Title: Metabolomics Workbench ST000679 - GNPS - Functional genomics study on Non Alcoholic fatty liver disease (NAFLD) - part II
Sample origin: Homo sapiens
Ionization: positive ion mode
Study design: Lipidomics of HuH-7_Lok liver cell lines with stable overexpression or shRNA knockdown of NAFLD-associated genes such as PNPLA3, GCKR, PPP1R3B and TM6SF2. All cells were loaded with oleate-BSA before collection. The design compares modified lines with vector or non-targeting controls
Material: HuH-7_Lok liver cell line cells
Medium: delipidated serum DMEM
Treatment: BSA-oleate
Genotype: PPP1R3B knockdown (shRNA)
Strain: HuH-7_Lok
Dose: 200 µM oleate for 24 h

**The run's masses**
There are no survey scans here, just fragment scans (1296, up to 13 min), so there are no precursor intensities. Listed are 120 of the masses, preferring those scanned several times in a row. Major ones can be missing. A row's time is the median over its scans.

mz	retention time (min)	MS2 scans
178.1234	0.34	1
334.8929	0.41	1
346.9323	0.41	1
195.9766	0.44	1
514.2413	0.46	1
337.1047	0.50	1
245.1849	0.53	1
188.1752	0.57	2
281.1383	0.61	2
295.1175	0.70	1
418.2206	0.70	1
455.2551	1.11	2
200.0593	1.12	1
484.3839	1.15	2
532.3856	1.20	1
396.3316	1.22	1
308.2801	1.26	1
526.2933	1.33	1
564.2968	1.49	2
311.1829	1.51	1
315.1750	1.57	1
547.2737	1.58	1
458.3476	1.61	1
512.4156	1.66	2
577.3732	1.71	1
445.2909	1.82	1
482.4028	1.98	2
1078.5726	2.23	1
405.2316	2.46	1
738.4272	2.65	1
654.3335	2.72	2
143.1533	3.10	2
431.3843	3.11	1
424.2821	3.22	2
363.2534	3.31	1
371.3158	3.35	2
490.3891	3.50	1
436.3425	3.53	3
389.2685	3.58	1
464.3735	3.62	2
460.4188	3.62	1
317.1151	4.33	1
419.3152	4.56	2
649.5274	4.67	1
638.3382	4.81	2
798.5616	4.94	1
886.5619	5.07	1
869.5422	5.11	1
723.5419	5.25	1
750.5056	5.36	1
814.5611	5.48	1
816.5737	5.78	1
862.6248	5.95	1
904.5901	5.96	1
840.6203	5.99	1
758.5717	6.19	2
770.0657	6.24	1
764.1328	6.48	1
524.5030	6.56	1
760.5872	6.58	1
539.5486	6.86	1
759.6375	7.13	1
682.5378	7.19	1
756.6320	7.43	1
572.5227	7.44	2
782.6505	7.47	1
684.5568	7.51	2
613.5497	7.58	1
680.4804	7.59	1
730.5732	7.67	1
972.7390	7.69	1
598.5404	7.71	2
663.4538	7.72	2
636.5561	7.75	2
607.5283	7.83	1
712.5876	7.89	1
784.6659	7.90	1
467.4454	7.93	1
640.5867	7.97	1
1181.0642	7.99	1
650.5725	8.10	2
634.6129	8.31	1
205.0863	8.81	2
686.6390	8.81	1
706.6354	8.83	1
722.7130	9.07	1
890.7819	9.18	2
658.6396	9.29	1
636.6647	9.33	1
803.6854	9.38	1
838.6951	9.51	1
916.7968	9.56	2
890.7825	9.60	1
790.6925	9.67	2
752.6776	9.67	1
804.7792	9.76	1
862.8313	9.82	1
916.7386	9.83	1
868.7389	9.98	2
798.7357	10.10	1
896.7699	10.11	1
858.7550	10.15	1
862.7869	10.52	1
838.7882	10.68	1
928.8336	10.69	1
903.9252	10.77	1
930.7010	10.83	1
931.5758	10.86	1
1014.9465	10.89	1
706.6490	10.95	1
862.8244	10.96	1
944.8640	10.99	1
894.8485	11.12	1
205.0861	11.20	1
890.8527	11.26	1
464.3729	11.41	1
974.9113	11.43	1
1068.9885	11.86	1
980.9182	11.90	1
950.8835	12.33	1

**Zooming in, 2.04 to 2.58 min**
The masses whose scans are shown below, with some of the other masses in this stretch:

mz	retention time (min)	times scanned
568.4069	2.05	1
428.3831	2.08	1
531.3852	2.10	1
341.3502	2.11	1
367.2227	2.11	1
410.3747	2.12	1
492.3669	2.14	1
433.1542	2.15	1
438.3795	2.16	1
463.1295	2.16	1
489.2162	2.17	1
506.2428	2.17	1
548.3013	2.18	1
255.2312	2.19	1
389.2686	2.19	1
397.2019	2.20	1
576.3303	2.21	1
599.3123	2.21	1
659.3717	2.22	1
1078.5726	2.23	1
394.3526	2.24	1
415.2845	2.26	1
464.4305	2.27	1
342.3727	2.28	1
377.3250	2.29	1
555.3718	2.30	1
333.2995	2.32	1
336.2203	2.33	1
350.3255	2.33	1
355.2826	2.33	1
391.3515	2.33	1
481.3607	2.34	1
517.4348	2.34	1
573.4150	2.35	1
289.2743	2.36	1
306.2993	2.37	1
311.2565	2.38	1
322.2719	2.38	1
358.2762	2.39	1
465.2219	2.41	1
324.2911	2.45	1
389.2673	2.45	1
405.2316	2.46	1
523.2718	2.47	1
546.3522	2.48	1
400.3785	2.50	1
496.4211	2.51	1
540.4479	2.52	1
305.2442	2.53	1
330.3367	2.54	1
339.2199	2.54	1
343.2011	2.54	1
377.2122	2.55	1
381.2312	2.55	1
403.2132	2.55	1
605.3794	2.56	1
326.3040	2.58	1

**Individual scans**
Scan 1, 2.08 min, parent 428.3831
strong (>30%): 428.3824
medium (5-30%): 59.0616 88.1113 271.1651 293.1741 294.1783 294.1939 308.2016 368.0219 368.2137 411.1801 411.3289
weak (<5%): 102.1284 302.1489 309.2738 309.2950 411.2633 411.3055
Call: Fragments with one fitting formula: 102.1284 C6H16N+, 88.1113 C5H14N+. Formula: undetermined. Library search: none.

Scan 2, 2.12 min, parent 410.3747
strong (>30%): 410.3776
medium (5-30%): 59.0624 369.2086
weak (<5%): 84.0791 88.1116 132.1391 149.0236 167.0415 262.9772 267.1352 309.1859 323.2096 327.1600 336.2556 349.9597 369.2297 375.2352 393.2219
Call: Fragments with one fitting formula: 132.1391 C7H18NO+, 88.1116 C5H14N+. Formula: undetermined. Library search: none.

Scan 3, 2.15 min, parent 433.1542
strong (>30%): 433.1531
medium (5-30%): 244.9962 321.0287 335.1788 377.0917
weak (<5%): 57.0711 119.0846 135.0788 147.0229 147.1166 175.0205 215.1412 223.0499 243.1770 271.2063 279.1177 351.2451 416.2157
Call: Losses from the precursor: C4H8 to 377.0917, H3PO4 to 335.1788. Fragments with one fitting formula: 147.1166 C11H15+. Ranked ion formulas (unconfirmed): C24H27NaO4P+ 0.10. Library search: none.

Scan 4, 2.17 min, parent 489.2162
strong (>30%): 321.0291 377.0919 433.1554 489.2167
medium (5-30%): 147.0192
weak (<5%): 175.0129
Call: Ion formula probably C23H39O7P2+. This ion alone may not settle the call. Confidence 0.79.
Annotated peaks: 489.2167: precursor; 433.1554: C19H31O7P2+; 377.0919: C15H23O7P2+; 321.0291: C11H15O7P2+

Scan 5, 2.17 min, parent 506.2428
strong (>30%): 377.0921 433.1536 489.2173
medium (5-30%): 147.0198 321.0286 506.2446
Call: Ion C23H42NO7P2+, likely [M+NH4]+ of C23H38O7P2; structure open. Confidence 0.81.
Annotated peaks: 506.2446: precursor; 489.2173: C23H39O7P2+; 433.1536: C19H31O7P2+; 377.0921: C15H23O7P2+; 321.0286: C11H15O7P2+; 147.0198: C5H8O3P+
Chance of each structure for C23H38O7P2 [M+NH4]+: CC(C)(C)c1cc(C(C)(C)C)c(OP2OCC3(CO2)COP(=O)(O)OC3)c(C(C)(C)C)c1 (in silico) (18%); something else (82%)

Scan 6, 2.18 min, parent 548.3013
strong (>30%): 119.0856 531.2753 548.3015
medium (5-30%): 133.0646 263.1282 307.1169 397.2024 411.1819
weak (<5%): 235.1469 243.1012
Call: Ion C33H42NO6+, likely [M+NH4]+ of C33H38O6; structure open. Confidence 0.90.
Annotated peaks: 548.3015: precursor; 531.2753: C33H39O6+; 411.1819: C24H27O6+; 397.2024: C24H29O5+; 307.1169: C16H19O6+; 263.1282: C15H19O4+; 235.1469: C18H19+; 133.0646: C9H9O+; 119.0856: C9H11+

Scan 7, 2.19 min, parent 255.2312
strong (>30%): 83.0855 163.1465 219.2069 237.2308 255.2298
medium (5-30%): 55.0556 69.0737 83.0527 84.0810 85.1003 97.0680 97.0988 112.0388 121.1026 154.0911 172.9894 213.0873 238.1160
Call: Fragments with one fitting formula: 85.1003 C6H13+, 83.0855 C6H11+. Formula: undetermined. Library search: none.

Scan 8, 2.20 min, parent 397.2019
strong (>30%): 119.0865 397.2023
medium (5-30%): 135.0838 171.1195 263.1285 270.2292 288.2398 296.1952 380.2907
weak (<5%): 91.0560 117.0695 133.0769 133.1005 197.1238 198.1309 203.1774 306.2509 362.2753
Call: Ion formula probably C24H29O5+. This scan alone may not settle the call.

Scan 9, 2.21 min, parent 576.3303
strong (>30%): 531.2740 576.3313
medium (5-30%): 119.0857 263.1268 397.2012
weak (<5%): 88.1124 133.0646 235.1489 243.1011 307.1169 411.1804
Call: Losses from the precursor: C2H7N to 531.2740. Fragments with one fitting formula: 119.0857 C9H11+. Ranked ion formulas (unconfirmed): C28H51NO9P+ 0.41. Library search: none.

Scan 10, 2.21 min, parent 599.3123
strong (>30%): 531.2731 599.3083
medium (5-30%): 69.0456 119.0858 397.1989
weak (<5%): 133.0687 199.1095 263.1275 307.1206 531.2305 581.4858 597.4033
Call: Fragments with one fitting formula: 119.0858 C9H11+, 69.0456 C3H5N2+. Formula: undetermined. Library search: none.

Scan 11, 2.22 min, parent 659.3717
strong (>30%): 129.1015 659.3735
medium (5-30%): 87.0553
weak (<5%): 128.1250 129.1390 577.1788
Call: Fragments with one fitting formula: 129.1390 C7H17N2+, 87.0553 C3H7N2O+. Formula: undetermined. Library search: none.

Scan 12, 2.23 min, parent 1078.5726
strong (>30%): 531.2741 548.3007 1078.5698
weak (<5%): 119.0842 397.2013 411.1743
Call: Comes out with scan 6, and together they fit one molecule, C33H38O6, as [M+NH4]+ there and [2M+NH4]+ here. The ion is then C66H80NO12+.

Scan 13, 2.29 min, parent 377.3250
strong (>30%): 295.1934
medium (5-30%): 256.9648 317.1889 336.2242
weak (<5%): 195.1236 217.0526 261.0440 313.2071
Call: Ion formula probably C21H45O5+. This scan alone may not settle the call.

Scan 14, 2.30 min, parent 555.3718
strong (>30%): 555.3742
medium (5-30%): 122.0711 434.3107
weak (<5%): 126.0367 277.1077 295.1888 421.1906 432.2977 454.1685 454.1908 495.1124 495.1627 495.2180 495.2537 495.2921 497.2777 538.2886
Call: Ion formula probably C32H51N4O2S+. Confidence 0.68. Class: Diazines.
Annotated peaks: 555.3742: precursor; 434.3107: C26H44NO2S+; 126.0367: C6H8NS+; 122.0711: C6H8N3+
Chance of each structure for C32H51N4O2S [M]+: CCCCCC=CCC=CCCCCCCCCCC(=O)OCCc1sc[n+](Cc2cnc(C)nc2N)c1C (in silico) (11%); CCCCCC=CCC=CCCCCCCCCCC(=O)Nc1nc(C)ncc1C[n+]1csc(CCO)c1C (in silico) (4%); something else (85%)

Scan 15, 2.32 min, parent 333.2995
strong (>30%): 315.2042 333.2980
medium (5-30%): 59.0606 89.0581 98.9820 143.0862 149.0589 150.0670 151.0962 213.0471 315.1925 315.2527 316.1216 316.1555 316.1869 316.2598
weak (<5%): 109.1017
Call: Ion formula C19H41O4+; adduct and structure open. This scan alone may not settle the call.

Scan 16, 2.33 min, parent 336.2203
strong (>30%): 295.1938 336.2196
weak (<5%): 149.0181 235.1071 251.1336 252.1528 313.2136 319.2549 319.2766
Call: Ranked ion formulas (unconfirmed): C16H34NO4S+ 0.32. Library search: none.

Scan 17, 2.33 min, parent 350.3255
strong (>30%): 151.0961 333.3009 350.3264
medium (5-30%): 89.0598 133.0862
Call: Tentatively 2-[2-(2-tridecoxyethoxy)ethoxy]ethanol, CCCCCCCCCCCCCOCCOCCOCCO or a related isomer (C19H40O4, [M+NH4]+). Confidence 0.51. Class: Organooxygen compounds.
Annotated peaks: 350.3264: precursor; 333.3009: C19H41O4+; 151.0961: C6H15O4+

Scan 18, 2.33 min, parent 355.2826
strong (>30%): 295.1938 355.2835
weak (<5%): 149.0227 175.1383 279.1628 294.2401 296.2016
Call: Elutes with scan 17, and together they fit one molecule, C19H40O4, as [M+NH4]+ there and [M+Na]+ here. So this ion is probably C19H40NaO4+.

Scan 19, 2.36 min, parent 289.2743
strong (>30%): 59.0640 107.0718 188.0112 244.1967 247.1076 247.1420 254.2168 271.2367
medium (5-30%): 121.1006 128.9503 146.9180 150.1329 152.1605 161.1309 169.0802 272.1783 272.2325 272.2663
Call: Ion formula C17H37O3+; adduct and structure open. This ion alone may not settle the call.

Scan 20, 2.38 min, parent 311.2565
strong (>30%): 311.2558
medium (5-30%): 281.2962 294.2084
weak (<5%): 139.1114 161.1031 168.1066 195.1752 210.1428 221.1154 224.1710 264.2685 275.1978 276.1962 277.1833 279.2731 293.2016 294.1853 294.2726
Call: Ion formula C17H36NaO3+; adduct and structure open. This ion alone may not settle the call.

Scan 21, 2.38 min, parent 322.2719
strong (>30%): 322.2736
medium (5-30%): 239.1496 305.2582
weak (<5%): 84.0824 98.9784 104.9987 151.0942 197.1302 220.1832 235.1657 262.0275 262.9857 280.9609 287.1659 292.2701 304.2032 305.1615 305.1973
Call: Ion formula C18H37NNaO2+; adduct and structure open. This ion alone may not settle the call.

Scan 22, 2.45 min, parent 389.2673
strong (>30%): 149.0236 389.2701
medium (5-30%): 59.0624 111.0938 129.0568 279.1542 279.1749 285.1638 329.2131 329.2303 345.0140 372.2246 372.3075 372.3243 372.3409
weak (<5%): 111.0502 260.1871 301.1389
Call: Ion formula probably C24H37O4+. This scan alone may not settle the call.

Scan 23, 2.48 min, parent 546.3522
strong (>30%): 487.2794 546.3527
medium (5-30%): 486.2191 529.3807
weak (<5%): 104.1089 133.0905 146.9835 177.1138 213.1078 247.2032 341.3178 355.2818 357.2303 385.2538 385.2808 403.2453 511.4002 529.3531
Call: Probably LPC 18:0, C26H54NO7P, as [M+Na]+. Confidence 0.88.
Annotated peaks: 546.3527: precursor; 487.2794: C23H45NaO7P+; 355.2818: C19H40NaO4+; 146.9835: C4H4O4P+

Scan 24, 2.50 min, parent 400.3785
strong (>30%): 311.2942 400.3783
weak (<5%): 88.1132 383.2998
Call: Ion formula probably C24H50NO3+. Confidence 0.72.
Annotated peaks: 400.3783: precursor; 311.2942: C20H39O2+
Chance of each structure for C24H50NO3 [M]+: 2-hydroxyethyl-dimethyl-(2-octadecanoyloxyethyl)azanium, CCCCCCCCCCCCCCCCCC(=O)OCC[N+](C)(C)CCO (14%); something else (86%)

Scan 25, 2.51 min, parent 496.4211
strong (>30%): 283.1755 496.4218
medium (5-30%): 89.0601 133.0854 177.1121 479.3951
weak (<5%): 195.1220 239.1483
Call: Ion C26H58NO7+, likely [M+NH4]+ of C26H54O7; structure open. Confidence 0.99. Class: Organooxygen compounds.
Annotated peaks: 496.4218: precursor; 479.3951: C26H55O7+; 283.1755: C12H27O7+

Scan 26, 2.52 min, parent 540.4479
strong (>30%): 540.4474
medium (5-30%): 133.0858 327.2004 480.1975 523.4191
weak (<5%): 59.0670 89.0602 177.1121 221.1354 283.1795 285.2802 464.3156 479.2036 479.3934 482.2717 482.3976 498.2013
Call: Ion C28H62NO8+, likely [M+NH4]+ of C28H58O8; structure open. Confidence 0.85.
Annotated peaks: 540.4474: precursor; 523.4191: C28H59O8+; 327.2004: C14H31O8+
Chance of each structure for C28H58O8 [M+NH4]+: CCCCCCCCCCCCCCOCCOCCOCCOCCOCCOCCOCCO (26%); CCCCCCCCCCCCC(C)OCCOCCOCCOCCOCCOCCOCCO (in silico) (6%); something else (68%)

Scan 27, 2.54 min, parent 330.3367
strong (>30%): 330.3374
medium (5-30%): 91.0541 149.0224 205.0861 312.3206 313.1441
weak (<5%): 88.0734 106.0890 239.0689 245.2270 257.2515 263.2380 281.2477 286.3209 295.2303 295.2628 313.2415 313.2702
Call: Ion formula probably C20H44NO2+.

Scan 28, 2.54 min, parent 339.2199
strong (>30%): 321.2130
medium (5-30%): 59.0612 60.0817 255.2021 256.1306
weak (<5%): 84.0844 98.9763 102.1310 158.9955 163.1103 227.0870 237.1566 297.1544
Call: Fragments with one fitting formula: 60.0817 C3H10N+, 59.0612 C2H7N2+. Formula: undetermined. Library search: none.

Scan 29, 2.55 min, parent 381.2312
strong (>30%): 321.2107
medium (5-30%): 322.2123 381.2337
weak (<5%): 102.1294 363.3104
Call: Losses from the precursor: C2H4O2 to 321.2107. Ranked ion formulas (unconfirmed): C18H37O6S+ 0.09. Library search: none.

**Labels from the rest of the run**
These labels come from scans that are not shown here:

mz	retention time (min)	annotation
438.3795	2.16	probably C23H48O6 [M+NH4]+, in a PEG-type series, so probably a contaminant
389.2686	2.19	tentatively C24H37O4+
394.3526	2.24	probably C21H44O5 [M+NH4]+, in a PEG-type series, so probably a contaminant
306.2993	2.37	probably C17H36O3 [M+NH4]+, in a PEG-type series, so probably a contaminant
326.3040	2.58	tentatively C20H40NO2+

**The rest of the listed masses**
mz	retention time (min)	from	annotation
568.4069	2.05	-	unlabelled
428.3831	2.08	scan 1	unlabelled
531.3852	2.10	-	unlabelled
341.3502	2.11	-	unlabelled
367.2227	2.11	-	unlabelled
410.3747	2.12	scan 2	unlabelled
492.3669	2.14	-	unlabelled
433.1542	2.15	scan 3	unlabelled
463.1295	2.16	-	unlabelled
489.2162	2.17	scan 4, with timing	probably [M+H]+ of the molecule that gives 506.2428 (C23H38O7P2)
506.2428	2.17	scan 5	probably C23H38O7P2 [M+NH4]+
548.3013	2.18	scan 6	probably C33H38O6 [M+NH4]+
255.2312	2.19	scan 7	unlabelled
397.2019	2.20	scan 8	tentatively C24H29O5+
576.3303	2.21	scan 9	unlabelled
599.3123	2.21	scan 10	unlabelled
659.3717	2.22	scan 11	unlabelled
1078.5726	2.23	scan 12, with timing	probably [2M+NH4]+ of the molecule that gives 548.3013 (C33H38O6)
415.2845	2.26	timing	probably [M+K]+ of the molecule that gives 394.3526 (C21H44O5), in a PEG-type series, so probably a contaminant
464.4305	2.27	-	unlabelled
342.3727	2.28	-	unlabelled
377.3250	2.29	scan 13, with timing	probably [M+H]+ of the molecule that gives 394.3526 (C21H44O5), in a PEG-type series, so probably a contaminant
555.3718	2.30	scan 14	tentatively C32H51N4O2S+
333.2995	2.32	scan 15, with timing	probably [M+H]+ of the molecule that gives 350.3255 (tentatively 2-[2-(2-tridecoxyethoxy)ethoxy]ethanol or an isomer), usually a lab contaminant
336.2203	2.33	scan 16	unlabelled
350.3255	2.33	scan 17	tentatively 2-[2-(2-tridecoxyethoxy)ethoxy]ethanol or an isomer, C19H40O4 [M+NH4]+, usually a lab contaminant
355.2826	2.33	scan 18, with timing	probably [M+Na]+ of the molecule that gives 350.3255 (tentatively 2-[2-(2-tridecoxyethoxy)ethoxy]ethanol or an isomer), usually a lab contaminant
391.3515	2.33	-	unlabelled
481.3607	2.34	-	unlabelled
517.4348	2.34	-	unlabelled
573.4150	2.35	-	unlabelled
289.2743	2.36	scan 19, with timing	probably [M+H]+ of the molecule that gives 306.2993 (C17H36O3), in a PEG-type series, so probably a contaminant
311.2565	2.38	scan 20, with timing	probably [M+Na]+ of the molecule that gives 306.2993 (C17H36O3), in a PEG-type series, so probably a contaminant
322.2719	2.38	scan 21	probably C18H37NNaO2+
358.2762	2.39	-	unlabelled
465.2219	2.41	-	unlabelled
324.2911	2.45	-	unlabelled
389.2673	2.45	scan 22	tentatively C24H37O4+
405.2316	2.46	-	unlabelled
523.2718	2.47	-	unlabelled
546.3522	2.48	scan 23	likely LPC 18:0, C26H54NO7P [M+Na]+
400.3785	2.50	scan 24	tentatively C24H50NO3+
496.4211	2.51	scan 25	probably C26H54O7 [M+NH4]+, in a PEG-type series, so probably a contaminant
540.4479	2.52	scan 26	probably C28H58O8 [M+NH4]+, in a PEG-type series, so probably a contaminant
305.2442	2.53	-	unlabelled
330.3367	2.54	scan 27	tentatively C20H44NO2+
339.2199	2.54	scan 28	unlabelled
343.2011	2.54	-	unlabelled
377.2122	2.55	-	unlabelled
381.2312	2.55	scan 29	unlabelled
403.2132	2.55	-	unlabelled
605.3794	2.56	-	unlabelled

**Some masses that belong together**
- At 2.17 min, 2 masses probably come from one molecule, C23H38O7P2: 506.2428 [M+NH4]+ and 489.2162 [M+H]+.
- At 2.18 min, 2 masses probably come from one molecule, C33H38O6: 548.3013 [M+NH4]+ and 1078.5726 [2M+NH4]+.
- At 2.24 min, 3 masses probably come from one molecule, C21H44O5, in a PEG-type series, so probably a contaminant: 394.3526 [M+NH4]+, 377.3250 [M+H]+ and 415.2845 [M+K]+.
- At 2.33 min, 3 masses probably come from one molecule, tentatively 2-[2-(2-tridecoxyethoxy)ethoxy]ethanol or an isomer (C19H40O4), usually a lab contaminant: 350.3255 [M+NH4]+, 333.2995 [M+H]+ and 355.2826 [M+Na]+.
- At 2.37 min, 3 masses probably come from one molecule, C17H36O3, in a PEG-type series, so probably a contaminant: 306.2993 [M+NH4]+, 289.2743 [M+H]+ and 311.2565 [M+Na]+.